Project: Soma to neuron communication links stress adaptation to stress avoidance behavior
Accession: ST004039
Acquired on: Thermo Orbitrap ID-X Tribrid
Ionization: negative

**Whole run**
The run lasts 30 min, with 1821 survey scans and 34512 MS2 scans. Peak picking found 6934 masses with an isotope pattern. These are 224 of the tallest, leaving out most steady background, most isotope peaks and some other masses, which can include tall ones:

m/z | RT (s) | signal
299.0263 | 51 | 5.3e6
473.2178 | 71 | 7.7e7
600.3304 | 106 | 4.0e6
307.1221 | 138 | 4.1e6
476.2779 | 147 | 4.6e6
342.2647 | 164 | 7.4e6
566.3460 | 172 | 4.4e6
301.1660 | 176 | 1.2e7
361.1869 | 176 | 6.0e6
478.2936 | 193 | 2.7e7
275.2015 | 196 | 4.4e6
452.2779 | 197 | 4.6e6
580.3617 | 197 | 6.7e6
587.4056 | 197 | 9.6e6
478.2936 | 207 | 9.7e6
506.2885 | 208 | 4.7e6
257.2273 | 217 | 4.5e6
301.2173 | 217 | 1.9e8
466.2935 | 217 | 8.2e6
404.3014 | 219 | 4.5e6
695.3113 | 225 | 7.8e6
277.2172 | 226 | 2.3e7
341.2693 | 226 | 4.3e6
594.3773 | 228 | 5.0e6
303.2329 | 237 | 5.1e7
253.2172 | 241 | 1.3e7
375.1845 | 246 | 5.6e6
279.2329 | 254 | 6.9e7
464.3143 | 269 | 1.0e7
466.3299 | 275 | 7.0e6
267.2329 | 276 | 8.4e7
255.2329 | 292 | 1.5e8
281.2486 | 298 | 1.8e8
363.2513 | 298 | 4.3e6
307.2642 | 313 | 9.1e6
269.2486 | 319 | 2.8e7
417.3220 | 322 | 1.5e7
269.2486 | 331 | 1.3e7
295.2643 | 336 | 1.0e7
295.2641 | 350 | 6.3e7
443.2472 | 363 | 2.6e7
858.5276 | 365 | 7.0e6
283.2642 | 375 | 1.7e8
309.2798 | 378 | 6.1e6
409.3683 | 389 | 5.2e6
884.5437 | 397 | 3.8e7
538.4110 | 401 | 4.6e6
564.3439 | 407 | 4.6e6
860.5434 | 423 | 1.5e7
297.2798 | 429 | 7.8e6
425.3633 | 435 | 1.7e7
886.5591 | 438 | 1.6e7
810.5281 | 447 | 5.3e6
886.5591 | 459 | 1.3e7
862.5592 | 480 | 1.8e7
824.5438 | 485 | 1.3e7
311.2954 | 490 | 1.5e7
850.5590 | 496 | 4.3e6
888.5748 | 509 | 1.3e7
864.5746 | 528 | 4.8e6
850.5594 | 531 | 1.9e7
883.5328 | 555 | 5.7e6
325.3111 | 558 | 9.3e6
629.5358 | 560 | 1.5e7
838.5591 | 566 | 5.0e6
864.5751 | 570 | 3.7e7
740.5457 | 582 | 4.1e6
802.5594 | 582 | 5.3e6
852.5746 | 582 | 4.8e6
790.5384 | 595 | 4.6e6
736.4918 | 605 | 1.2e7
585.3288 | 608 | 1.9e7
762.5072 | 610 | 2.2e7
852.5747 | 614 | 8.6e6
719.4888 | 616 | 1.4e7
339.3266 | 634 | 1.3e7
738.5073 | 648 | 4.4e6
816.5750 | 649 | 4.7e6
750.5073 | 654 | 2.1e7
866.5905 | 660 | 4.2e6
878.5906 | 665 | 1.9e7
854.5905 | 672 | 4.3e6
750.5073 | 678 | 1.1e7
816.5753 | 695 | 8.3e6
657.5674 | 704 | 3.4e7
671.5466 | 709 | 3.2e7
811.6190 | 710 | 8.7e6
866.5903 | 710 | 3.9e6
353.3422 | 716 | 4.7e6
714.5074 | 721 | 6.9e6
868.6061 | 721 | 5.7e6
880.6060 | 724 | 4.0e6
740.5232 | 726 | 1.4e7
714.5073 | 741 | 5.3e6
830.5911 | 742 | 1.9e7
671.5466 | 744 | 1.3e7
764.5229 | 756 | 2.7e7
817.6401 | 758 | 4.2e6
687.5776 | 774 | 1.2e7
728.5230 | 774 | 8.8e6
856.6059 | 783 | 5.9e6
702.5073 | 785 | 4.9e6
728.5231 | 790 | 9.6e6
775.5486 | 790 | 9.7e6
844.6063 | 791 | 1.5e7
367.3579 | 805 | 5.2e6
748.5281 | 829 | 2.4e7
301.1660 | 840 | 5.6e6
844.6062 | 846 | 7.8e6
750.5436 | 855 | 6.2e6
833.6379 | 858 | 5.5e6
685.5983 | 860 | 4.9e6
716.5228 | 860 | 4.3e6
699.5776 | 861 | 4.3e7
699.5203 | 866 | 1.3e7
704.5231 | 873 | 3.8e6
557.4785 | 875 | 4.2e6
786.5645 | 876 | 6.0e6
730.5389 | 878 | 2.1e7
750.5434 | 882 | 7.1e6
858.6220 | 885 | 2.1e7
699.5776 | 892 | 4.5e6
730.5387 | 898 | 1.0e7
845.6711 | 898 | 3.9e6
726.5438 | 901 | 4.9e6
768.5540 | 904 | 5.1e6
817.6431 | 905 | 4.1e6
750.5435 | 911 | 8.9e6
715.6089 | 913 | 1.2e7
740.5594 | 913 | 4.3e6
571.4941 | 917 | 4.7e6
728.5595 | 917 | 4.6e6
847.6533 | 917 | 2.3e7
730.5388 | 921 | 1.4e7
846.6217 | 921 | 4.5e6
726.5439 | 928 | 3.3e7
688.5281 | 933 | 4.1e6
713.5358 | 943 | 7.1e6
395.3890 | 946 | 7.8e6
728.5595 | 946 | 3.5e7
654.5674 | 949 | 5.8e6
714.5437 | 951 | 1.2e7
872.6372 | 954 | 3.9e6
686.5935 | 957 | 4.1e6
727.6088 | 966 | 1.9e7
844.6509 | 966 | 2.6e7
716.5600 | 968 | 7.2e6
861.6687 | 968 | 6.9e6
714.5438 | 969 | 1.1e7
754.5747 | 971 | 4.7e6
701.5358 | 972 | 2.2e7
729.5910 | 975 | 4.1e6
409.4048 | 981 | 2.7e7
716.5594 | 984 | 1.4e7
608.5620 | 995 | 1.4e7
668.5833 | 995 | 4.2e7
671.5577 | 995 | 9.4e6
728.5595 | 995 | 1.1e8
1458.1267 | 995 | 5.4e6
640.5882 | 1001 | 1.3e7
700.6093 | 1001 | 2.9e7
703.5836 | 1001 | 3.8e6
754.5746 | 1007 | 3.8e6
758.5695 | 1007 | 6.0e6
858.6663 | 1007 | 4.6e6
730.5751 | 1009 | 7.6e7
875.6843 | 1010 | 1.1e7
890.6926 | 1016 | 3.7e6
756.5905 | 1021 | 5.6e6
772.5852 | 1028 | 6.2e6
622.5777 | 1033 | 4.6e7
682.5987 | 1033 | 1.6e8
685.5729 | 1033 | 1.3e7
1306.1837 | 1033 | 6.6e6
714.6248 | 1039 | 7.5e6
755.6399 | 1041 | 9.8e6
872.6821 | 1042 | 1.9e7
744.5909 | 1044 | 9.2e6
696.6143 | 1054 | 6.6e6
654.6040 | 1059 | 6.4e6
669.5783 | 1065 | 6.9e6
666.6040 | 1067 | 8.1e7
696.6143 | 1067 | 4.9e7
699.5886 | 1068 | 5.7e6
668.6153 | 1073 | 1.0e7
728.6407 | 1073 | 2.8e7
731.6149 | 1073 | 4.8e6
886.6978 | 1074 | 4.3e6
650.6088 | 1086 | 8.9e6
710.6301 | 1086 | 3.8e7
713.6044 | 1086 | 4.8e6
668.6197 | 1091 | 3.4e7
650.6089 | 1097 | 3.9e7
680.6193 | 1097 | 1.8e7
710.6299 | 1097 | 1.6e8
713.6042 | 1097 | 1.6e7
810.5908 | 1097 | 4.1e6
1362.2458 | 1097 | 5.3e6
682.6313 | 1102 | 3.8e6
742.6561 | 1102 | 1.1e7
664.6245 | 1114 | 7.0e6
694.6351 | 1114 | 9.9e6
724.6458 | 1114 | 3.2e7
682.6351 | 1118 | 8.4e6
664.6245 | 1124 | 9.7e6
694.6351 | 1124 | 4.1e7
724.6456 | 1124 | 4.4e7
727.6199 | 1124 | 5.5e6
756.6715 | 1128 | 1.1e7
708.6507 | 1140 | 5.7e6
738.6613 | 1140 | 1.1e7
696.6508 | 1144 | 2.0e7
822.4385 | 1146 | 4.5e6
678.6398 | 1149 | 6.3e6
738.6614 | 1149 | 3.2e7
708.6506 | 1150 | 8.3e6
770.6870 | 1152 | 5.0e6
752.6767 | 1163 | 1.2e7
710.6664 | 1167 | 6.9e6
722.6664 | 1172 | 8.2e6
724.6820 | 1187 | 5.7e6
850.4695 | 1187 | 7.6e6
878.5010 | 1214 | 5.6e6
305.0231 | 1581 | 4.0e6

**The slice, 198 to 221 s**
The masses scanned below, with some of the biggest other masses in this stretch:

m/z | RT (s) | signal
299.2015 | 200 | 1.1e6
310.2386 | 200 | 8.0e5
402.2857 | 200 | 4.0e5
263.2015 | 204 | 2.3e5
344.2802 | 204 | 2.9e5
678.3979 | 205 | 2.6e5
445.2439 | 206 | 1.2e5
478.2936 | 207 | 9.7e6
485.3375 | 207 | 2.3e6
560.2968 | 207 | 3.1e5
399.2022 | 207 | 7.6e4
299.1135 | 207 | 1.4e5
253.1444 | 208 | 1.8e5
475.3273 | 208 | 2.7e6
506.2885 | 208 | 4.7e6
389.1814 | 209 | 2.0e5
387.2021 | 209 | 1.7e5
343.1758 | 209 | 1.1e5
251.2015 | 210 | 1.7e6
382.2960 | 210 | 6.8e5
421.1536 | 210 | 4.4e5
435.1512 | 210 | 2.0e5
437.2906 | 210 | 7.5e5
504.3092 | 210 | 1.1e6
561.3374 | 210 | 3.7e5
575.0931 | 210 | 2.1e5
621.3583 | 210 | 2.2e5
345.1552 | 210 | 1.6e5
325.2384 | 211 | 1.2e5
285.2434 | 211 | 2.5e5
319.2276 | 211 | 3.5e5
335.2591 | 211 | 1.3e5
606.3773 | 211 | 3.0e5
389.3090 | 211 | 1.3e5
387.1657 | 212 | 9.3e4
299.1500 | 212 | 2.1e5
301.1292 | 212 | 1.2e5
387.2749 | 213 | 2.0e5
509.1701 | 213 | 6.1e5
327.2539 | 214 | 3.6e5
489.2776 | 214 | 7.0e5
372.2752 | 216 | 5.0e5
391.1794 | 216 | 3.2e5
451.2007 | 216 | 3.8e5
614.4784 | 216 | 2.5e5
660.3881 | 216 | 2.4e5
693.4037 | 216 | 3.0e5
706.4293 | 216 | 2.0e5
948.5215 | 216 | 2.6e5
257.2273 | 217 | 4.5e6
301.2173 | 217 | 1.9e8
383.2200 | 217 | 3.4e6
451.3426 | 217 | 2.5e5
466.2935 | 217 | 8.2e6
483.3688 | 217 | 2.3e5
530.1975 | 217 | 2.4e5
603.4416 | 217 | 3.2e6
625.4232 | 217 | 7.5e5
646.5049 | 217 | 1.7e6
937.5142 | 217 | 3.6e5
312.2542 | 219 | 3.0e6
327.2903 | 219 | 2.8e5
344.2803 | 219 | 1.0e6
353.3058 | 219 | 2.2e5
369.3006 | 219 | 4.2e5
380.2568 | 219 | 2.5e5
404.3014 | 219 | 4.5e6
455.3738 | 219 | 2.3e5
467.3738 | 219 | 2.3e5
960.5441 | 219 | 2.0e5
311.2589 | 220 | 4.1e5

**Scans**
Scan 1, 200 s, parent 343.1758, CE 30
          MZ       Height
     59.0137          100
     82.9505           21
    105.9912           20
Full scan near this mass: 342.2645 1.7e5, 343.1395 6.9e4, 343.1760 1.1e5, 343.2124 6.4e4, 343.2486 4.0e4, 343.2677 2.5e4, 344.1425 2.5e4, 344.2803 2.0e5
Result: Composition C17H27O7-; not identified further. Estimated probability 0.95.
Peak formulas, by exact mass:
59.0137 C2H3O2-

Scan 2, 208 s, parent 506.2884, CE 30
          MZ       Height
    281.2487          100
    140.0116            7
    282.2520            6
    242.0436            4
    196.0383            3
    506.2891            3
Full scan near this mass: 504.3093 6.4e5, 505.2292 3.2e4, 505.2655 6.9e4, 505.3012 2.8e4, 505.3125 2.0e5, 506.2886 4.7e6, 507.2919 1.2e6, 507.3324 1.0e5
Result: Likely formula C24H46NO8P ([M-H]-, ion C24H45NO8P-). Estimated probability 0.99. Likely class: Glycerophospholipids.
Peak formulas, by exact mass:
506.2891 C24H45NO8P- precursor
281.2487 C18H33O2-
242.0436 C6H13NO7P-
140.0116 C2H7NO4P-
Possible structures for C24H46NO8P [M-H]- (probability):
0.15 CCCCCCCCC=CCCCCCCCC(=O)OCC(COP(=O)(O)OCCN)OC=O (in silico)
0.08 CCCCCCCCC=CCCCCCCCC(=O)OC(COC=O)COP(=O)(O)OCCN (in silico)
0.77 not listed

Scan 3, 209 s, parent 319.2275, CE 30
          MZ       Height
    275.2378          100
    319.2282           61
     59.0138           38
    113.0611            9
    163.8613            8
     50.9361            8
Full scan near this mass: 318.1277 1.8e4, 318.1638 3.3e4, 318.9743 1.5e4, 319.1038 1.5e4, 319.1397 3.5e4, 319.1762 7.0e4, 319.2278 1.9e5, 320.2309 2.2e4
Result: Likely formula C20H32O3 ([M-H]-, ion C20H31O3-). Estimated probability 0.93.
Peak formulas, by exact mass:
319.2282 C20H31O3- precursor
275.2378 C19H31O- (CO2 lost)
113.0611 C6H9O2-
59.0138 C2H3O2-

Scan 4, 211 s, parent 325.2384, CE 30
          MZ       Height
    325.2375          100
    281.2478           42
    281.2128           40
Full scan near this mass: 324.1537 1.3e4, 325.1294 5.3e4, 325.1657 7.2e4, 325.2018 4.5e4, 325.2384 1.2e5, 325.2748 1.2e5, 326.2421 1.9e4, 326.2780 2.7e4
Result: Composition C19H33O4-; not identified further. Estimated probability 0.98.
Peak formulas, by exact mass:
325.2375 C19H33O4- precursor
281.2478 C18H33O2- (CO2 lost)
281.2128 C17H29O3- (C2H4O lost)

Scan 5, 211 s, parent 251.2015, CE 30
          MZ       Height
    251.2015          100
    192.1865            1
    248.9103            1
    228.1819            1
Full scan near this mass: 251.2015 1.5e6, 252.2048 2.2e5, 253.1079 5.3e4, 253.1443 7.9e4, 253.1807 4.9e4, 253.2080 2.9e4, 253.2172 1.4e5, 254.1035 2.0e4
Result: Composition C16H27O2-; not identified further. A better scan would help confirm this.

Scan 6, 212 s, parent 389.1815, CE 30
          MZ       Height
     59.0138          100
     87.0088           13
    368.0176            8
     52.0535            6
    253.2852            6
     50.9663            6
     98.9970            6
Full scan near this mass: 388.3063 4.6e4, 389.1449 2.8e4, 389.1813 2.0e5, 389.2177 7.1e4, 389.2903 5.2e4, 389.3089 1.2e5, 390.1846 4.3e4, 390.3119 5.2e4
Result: Ion formula probably C18H29O9-. Estimated probability 0.79. The spectrum may be mixed.
Peak formulas, by exact mass:
87.0088 C3H3O3-
59.0138 C2H3O2-

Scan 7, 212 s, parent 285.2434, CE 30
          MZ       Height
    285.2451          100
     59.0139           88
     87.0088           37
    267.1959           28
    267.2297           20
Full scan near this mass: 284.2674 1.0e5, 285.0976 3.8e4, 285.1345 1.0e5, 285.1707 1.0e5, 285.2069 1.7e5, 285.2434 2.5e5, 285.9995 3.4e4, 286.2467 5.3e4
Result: Ion formula probably C17H33O3-. A better scan would help confirm this. Estimated probability 0.89. The spectrum may be mixed.
Peak formulas, by exact mass:
285.2451 C17H33O3- precursor
87.0088 C3H3O3-
59.0139 C2H3O2-

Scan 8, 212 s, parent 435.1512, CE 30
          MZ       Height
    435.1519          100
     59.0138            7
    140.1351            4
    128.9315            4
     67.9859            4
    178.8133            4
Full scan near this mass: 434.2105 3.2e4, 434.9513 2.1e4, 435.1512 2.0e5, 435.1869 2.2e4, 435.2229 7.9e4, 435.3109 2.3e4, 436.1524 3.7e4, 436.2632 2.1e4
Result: Ion formula probably C18H27O12-. A better scan would help confirm this.

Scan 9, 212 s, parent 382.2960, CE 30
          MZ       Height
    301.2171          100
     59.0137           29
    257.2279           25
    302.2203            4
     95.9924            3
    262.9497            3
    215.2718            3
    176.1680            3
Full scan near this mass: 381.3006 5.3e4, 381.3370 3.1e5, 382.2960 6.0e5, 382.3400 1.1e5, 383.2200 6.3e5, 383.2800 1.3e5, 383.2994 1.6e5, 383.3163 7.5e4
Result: Composition C22H40NO4-; not identified further. A better scan would help confirm this. Estimated probability 0.95.
Peak formulas, by exact mass:
301.2171 C20H29O2-
257.2279 C19H29-
59.0137 C2H3O2-

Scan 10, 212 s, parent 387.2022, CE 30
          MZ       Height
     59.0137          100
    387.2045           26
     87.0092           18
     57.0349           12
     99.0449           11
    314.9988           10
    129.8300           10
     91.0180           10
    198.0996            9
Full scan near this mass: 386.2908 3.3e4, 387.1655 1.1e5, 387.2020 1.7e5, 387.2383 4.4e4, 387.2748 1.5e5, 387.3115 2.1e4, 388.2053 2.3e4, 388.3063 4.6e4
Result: Composition C19H31O8-; not identified further. Estimated probability 1.00.
Peak formulas, by exact mass:
387.2045 C19H31O8- precursor
99.0449 C5H7O2-
87.0092 C3H3O3-
59.0137 C2H3O2-
57.0349 C3H5O-

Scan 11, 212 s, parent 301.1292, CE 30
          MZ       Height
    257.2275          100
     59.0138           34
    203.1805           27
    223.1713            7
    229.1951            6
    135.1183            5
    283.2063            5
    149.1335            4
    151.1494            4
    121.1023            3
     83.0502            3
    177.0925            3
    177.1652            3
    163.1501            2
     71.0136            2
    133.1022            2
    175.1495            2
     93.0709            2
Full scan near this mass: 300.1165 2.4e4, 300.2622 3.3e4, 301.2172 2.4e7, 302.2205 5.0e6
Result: Composition C14H21O7-; not identified further. A better scan would help confirm this. The spectrum may be mixed.

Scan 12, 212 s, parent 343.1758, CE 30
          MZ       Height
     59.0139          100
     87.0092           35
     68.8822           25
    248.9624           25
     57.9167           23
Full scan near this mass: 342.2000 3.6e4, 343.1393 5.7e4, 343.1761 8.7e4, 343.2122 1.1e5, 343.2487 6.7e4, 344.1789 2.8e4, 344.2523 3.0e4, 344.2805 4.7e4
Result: Composition C17H27O7-; not identified further. Estimated probability 0.93.
Peak formulas, by exact mass:
87.0092 C3H3O3-
59.0139 C2H3O2-

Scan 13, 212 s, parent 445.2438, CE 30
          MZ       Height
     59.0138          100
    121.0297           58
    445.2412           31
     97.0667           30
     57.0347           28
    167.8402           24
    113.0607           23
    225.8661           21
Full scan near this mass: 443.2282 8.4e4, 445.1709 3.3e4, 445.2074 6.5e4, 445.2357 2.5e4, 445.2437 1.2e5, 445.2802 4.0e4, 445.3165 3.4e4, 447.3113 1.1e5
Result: Ion formula probably C22H37O9-. A better scan would help confirm this. Estimated probability 0.74. The spectrum may be mixed.
Peak formulas, by exact mass:
445.2412 C22H37O9- precursor
121.0297 C7H5O2-
113.0607 C6H9O2-
97.0667 C6H9O-
59.0138 C2H3O2-
57.0347 C3H5O-

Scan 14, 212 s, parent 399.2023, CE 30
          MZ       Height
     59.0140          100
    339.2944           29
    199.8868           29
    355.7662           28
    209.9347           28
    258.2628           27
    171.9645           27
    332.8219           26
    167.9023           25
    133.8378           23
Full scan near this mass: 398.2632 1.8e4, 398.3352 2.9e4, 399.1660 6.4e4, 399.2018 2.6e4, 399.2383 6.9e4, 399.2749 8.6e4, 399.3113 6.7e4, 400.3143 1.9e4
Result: Ion formula probably C20H31O8-. A better scan would help confirm this. Some main peaks are unassigned, so the spectrum may be mixed. The spectrum may be mixed.

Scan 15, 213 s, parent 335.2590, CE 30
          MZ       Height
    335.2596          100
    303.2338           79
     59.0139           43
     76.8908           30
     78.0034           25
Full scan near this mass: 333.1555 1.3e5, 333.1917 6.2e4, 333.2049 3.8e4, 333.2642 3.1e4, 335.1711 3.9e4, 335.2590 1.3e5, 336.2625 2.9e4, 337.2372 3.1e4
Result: Composition C21H35O3-; not identified further. Estimated probability 0.99.
Peak formulas, by exact mass:
335.2596 C21H35O3- precursor
303.2338 C20H31O2- (CH4O lost)
59.0139 C2H3O2-

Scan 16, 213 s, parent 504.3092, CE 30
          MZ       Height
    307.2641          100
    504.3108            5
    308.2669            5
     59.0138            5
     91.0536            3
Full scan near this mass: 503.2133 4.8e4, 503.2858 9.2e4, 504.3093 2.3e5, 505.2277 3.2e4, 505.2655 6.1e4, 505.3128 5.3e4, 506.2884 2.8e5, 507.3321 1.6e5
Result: Likely formula C25H48NO7P ([M-H]-, ion C25H47NO7P-). Estimated probability 0.99. Likely class: Glycerophospholipids.
Peak formulas, by exact mass:
504.3108 C25H47NO7P- precursor
307.2641 C20H35O2-
59.0138 C2H3O2-

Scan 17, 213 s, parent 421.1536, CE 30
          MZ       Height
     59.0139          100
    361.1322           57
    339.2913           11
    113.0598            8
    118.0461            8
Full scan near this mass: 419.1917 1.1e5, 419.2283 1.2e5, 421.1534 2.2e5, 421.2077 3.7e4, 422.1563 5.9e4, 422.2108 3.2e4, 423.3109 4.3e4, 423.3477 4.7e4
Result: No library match. Candidate ion formulas, none certain: C18H29O9S-, score 0.60. If right, neutral C18H30O9S, [M-H]-. If C18H29O9S-: assigned ions: 361.1322 C16H25O7S-, 113.0598 C6H9O2-, 59.0139 C2H3O2-. Precursor loses C2H4O2 to 361.1322.

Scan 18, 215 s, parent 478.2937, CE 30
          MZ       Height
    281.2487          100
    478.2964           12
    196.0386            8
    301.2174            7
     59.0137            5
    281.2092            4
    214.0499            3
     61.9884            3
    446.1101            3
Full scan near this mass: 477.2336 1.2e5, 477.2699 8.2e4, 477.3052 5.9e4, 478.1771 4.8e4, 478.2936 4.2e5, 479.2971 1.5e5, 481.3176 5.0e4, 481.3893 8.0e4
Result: Fragments are those of a lysophosphatidylethanolamine. Mass fits LPE 18:1, C23H46NO7P, as [M-H]-. Double-bond position and branching are not determined.
Peak formulas, by exact mass:
478.2964 C23H45NO7P- precursor
281.2487 C18H33O2-
196.0386 C5H11NO5P-
59.0137 C2H3O2-

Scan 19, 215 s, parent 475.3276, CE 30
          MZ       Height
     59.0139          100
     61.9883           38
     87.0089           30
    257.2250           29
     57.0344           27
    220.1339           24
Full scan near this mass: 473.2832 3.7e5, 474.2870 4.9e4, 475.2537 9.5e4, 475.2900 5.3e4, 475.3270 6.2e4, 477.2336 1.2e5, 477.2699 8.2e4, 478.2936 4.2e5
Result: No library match. Formula: undetermined. The spectrum may be mixed.

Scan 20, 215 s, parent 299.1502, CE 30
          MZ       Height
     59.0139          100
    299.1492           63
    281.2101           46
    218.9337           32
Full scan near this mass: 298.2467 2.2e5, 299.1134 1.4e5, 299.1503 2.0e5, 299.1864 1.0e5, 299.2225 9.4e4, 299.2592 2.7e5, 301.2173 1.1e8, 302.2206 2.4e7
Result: Ion formula probably C15H23O6-. Another ion of the same compound would help confirm this. Estimated probability 0.71. The spectrum may be mixed.
Peak formulas, by exact mass:
299.1492 C15H23O6- precursor
59.0139 C2H3O2-

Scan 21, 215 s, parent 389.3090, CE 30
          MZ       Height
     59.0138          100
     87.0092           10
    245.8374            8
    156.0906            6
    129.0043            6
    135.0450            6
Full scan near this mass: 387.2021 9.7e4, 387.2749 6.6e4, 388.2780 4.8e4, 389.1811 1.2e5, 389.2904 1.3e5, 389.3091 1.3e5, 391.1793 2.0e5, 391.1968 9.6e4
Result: Ion formula probably C21H42NO5-. The selected precursor is its M+1 isotope peak. Estimated probability 0.70. The spectrum may be mixed.

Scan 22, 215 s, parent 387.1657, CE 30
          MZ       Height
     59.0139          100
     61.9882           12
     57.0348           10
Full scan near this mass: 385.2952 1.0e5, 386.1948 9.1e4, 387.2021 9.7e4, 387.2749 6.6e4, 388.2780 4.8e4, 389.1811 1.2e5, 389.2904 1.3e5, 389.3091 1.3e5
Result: Composition C18H27O9-; not identified further. Estimated probability 0.96.
Peak formulas, by exact mass:
59.0139 C2H3O2-
57.0348 C3H5O-

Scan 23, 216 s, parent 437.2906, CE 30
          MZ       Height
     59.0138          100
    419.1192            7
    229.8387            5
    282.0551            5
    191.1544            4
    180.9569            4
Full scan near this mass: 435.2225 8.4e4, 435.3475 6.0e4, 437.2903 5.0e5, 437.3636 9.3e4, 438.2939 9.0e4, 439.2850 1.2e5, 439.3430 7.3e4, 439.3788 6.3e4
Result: Ion formula probably C25H41O6-. A better scan would help confirm this. Estimated probability 0.87.
Peak formulas, by exact mass:
59.0138 C2H3O2-

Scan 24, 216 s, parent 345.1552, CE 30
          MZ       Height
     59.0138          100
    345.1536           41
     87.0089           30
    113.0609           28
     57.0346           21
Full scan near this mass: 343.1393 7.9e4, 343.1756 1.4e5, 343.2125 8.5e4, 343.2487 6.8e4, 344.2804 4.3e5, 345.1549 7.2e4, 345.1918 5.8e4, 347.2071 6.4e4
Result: Composition C16H25O8-; not identified further. Estimated probability 0.97.
Peak formulas, by exact mass:
345.1536 C16H25O8- precursor
113.0609 C6H9O2-
87.0089 C3H3O3-
59.0138 C2H3O2-
57.0346 C3H5O-

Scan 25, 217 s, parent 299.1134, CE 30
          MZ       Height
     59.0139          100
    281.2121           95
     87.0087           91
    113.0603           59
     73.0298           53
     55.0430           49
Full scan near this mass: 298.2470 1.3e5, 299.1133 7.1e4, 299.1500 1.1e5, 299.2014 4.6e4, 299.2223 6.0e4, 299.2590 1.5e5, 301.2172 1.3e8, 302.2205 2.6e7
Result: Composition C14H19O7-; not identified further. A better scan would help confirm this. Estimated probability 0.90. The spectrum may be mixed.
Peak formulas, by exact mass:
113.0603 C6H9O2-
87.0087 C3H3O3-
73.0298 C3H5O2-
59.0139 C2H3O2-

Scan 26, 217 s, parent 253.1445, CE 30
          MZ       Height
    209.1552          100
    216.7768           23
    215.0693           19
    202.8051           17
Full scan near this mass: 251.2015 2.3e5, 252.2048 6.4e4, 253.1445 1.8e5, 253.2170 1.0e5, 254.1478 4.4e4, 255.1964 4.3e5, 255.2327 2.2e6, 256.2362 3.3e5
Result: Likely formula C14H22O4 ([M-H]-, ion C14H21O4-). Estimated probability 0.81.
Peak formulas, by exact mass:
209.1552 C13H21O2- (CO2 lost)
Possible structures for C14H22O4 [M-H]- (probability):
0.26 C=C1C(=O)OC(CCCCCCCC)C1C(=O)O
0.03 4-methyl-2-octyl-5-oxo-2H-furan-3-carboxylic acid, CCCCCCCCC1OC(=O)C(C)=C1C(=O)O
0.71 not listed

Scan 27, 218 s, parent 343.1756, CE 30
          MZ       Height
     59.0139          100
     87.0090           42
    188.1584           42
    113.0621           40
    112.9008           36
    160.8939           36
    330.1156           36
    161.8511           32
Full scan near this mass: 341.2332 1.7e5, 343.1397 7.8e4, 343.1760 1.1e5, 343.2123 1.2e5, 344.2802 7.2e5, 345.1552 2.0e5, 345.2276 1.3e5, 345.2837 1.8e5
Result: Ion formula probably C17H27O7-. The spectrum may be mixed.

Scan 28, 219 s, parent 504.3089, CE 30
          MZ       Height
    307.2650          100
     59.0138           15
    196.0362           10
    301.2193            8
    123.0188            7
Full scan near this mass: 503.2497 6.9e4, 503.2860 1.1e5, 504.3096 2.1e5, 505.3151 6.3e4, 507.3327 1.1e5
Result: Likely the lipid LPE 20:2 (C25H48NO7P, [M-H]-). Estimated probability 0.71.
Peak formulas, by exact mass:
307.2650 C20H35O2-
59.0138 C2H3O2-

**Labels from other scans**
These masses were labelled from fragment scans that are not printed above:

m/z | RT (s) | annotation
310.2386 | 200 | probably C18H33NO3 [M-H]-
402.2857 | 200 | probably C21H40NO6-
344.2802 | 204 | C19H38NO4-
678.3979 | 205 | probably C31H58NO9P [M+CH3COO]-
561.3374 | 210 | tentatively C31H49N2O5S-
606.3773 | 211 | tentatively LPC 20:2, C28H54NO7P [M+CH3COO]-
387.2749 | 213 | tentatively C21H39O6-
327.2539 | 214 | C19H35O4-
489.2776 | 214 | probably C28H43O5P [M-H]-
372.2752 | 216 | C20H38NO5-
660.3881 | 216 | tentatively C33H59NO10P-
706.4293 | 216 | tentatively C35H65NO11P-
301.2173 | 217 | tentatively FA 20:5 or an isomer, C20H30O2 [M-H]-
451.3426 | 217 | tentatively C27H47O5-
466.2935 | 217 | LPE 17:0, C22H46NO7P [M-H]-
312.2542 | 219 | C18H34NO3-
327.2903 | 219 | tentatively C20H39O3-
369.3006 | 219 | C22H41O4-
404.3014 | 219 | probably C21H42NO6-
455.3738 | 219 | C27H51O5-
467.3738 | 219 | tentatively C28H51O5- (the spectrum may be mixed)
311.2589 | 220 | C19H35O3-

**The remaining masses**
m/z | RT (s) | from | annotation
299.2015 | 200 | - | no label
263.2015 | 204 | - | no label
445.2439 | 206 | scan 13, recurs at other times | tentatively C22H37O9- (the spectrum may be mixed) (perhaps background, or a peak's tail)
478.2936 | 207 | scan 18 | LPE 18:1, C23H46NO7P [M-H]-
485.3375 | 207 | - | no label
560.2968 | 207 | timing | probably [M-H+CH3COONa]- of the molecule that gives 478.2936 (LPE 18:1)
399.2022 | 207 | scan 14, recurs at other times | tentatively C20H31O8- (the spectrum may be mixed) (perhaps background, or a peak's tail)
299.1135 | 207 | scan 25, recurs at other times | probably C14H19O7- (the spectrum may be mixed) (perhaps background, or a peak's tail)
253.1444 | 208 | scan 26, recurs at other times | probably C14H22O4 [M-H]- (perhaps background, or a peak's tail)
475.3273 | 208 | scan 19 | no label
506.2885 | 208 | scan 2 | probably C24H46NO8P [M-H]-
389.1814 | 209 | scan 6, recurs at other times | tentatively C18H29O9- (the spectrum may be mixed) (perhaps background, or a peak's tail)
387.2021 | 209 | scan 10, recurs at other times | C19H31O8- (perhaps background, or a peak's tail)
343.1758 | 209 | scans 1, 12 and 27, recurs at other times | C17H27O7- (perhaps background, or a peak's tail)
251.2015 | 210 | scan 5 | probably C16H27O2-
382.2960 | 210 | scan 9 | probably C22H40NO4-
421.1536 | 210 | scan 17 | no label
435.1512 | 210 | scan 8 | tentatively C18H27O12-
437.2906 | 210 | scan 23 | tentatively C25H41O6-
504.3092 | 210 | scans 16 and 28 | likely LPE 20:2, C25H48NO7P [M-H]-
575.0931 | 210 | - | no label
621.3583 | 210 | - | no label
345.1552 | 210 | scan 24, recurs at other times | C16H25O8- (perhaps background, or a peak's tail)
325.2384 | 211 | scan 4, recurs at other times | C19H33O4- (perhaps background, or a peak's tail)
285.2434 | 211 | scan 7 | tentatively C17H33O3- (the spectrum may be mixed)
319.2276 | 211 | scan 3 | probably C20H32O3 [M-H]-
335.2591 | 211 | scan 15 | C21H35O3-
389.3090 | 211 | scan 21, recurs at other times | perhaps an isotope peak of C21H42NO5- (perhaps background, or a peak's tail)
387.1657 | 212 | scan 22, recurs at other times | C18H27O9- (perhaps background, or a peak's tail)
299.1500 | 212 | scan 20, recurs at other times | tentatively C15H23O6- (the spectrum may be mixed) (perhaps background, or a peak's tail)
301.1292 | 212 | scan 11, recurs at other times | probably C14H21O7- (the spectrum may be mixed) (perhaps background, or a peak's tail)
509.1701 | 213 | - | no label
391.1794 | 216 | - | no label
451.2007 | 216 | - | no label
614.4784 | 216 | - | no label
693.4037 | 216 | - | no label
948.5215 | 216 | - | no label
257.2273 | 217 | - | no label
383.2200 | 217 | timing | probably [M-H+CH3COONa]- of the molecule that gives 301.2173 (tentatively FA 20:5 or an isomer)
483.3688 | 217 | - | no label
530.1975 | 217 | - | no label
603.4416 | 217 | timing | probably [2M-H]- of the molecule that gives 301.2173 (tentatively FA 20:5 or an isomer)
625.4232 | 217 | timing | probably [2M+Na-2H]- of the molecule that gives 301.2173 (tentatively FA 20:5 or an isomer)
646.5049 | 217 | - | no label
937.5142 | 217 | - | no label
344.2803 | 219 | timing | probably [M-H]- of the molecule that gives 404.3014 (C19H39NO4)
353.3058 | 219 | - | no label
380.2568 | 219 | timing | probably [M+Cl]- of the molecule that gives 404.3014 (C19H39NO4)
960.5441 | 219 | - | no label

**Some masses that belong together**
- At 207 s, 2 masses probably come from one molecule, LPE 18:1 (C23H46NO7P): 478.2936 [M-H]- and 560.2968 [M-H+CH3COONa]-.
- At 217 s, 4 masses probably come from one molecule, tentatively FA 20:5 or an isomer (C20H30O2): 301.2173 [M-H]-, 383.2200 [M-H+CH3COONa]-, 603.4416 [2M-H]- and 625.4232 [2M+Na-2H]-.
- At 219 s, 3 masses probably come from one molecule, C19H39NO4: 404.3014 [M+CH3COO]-, 344.2803 [M-H]- and 380.2568 [M+Cl]-.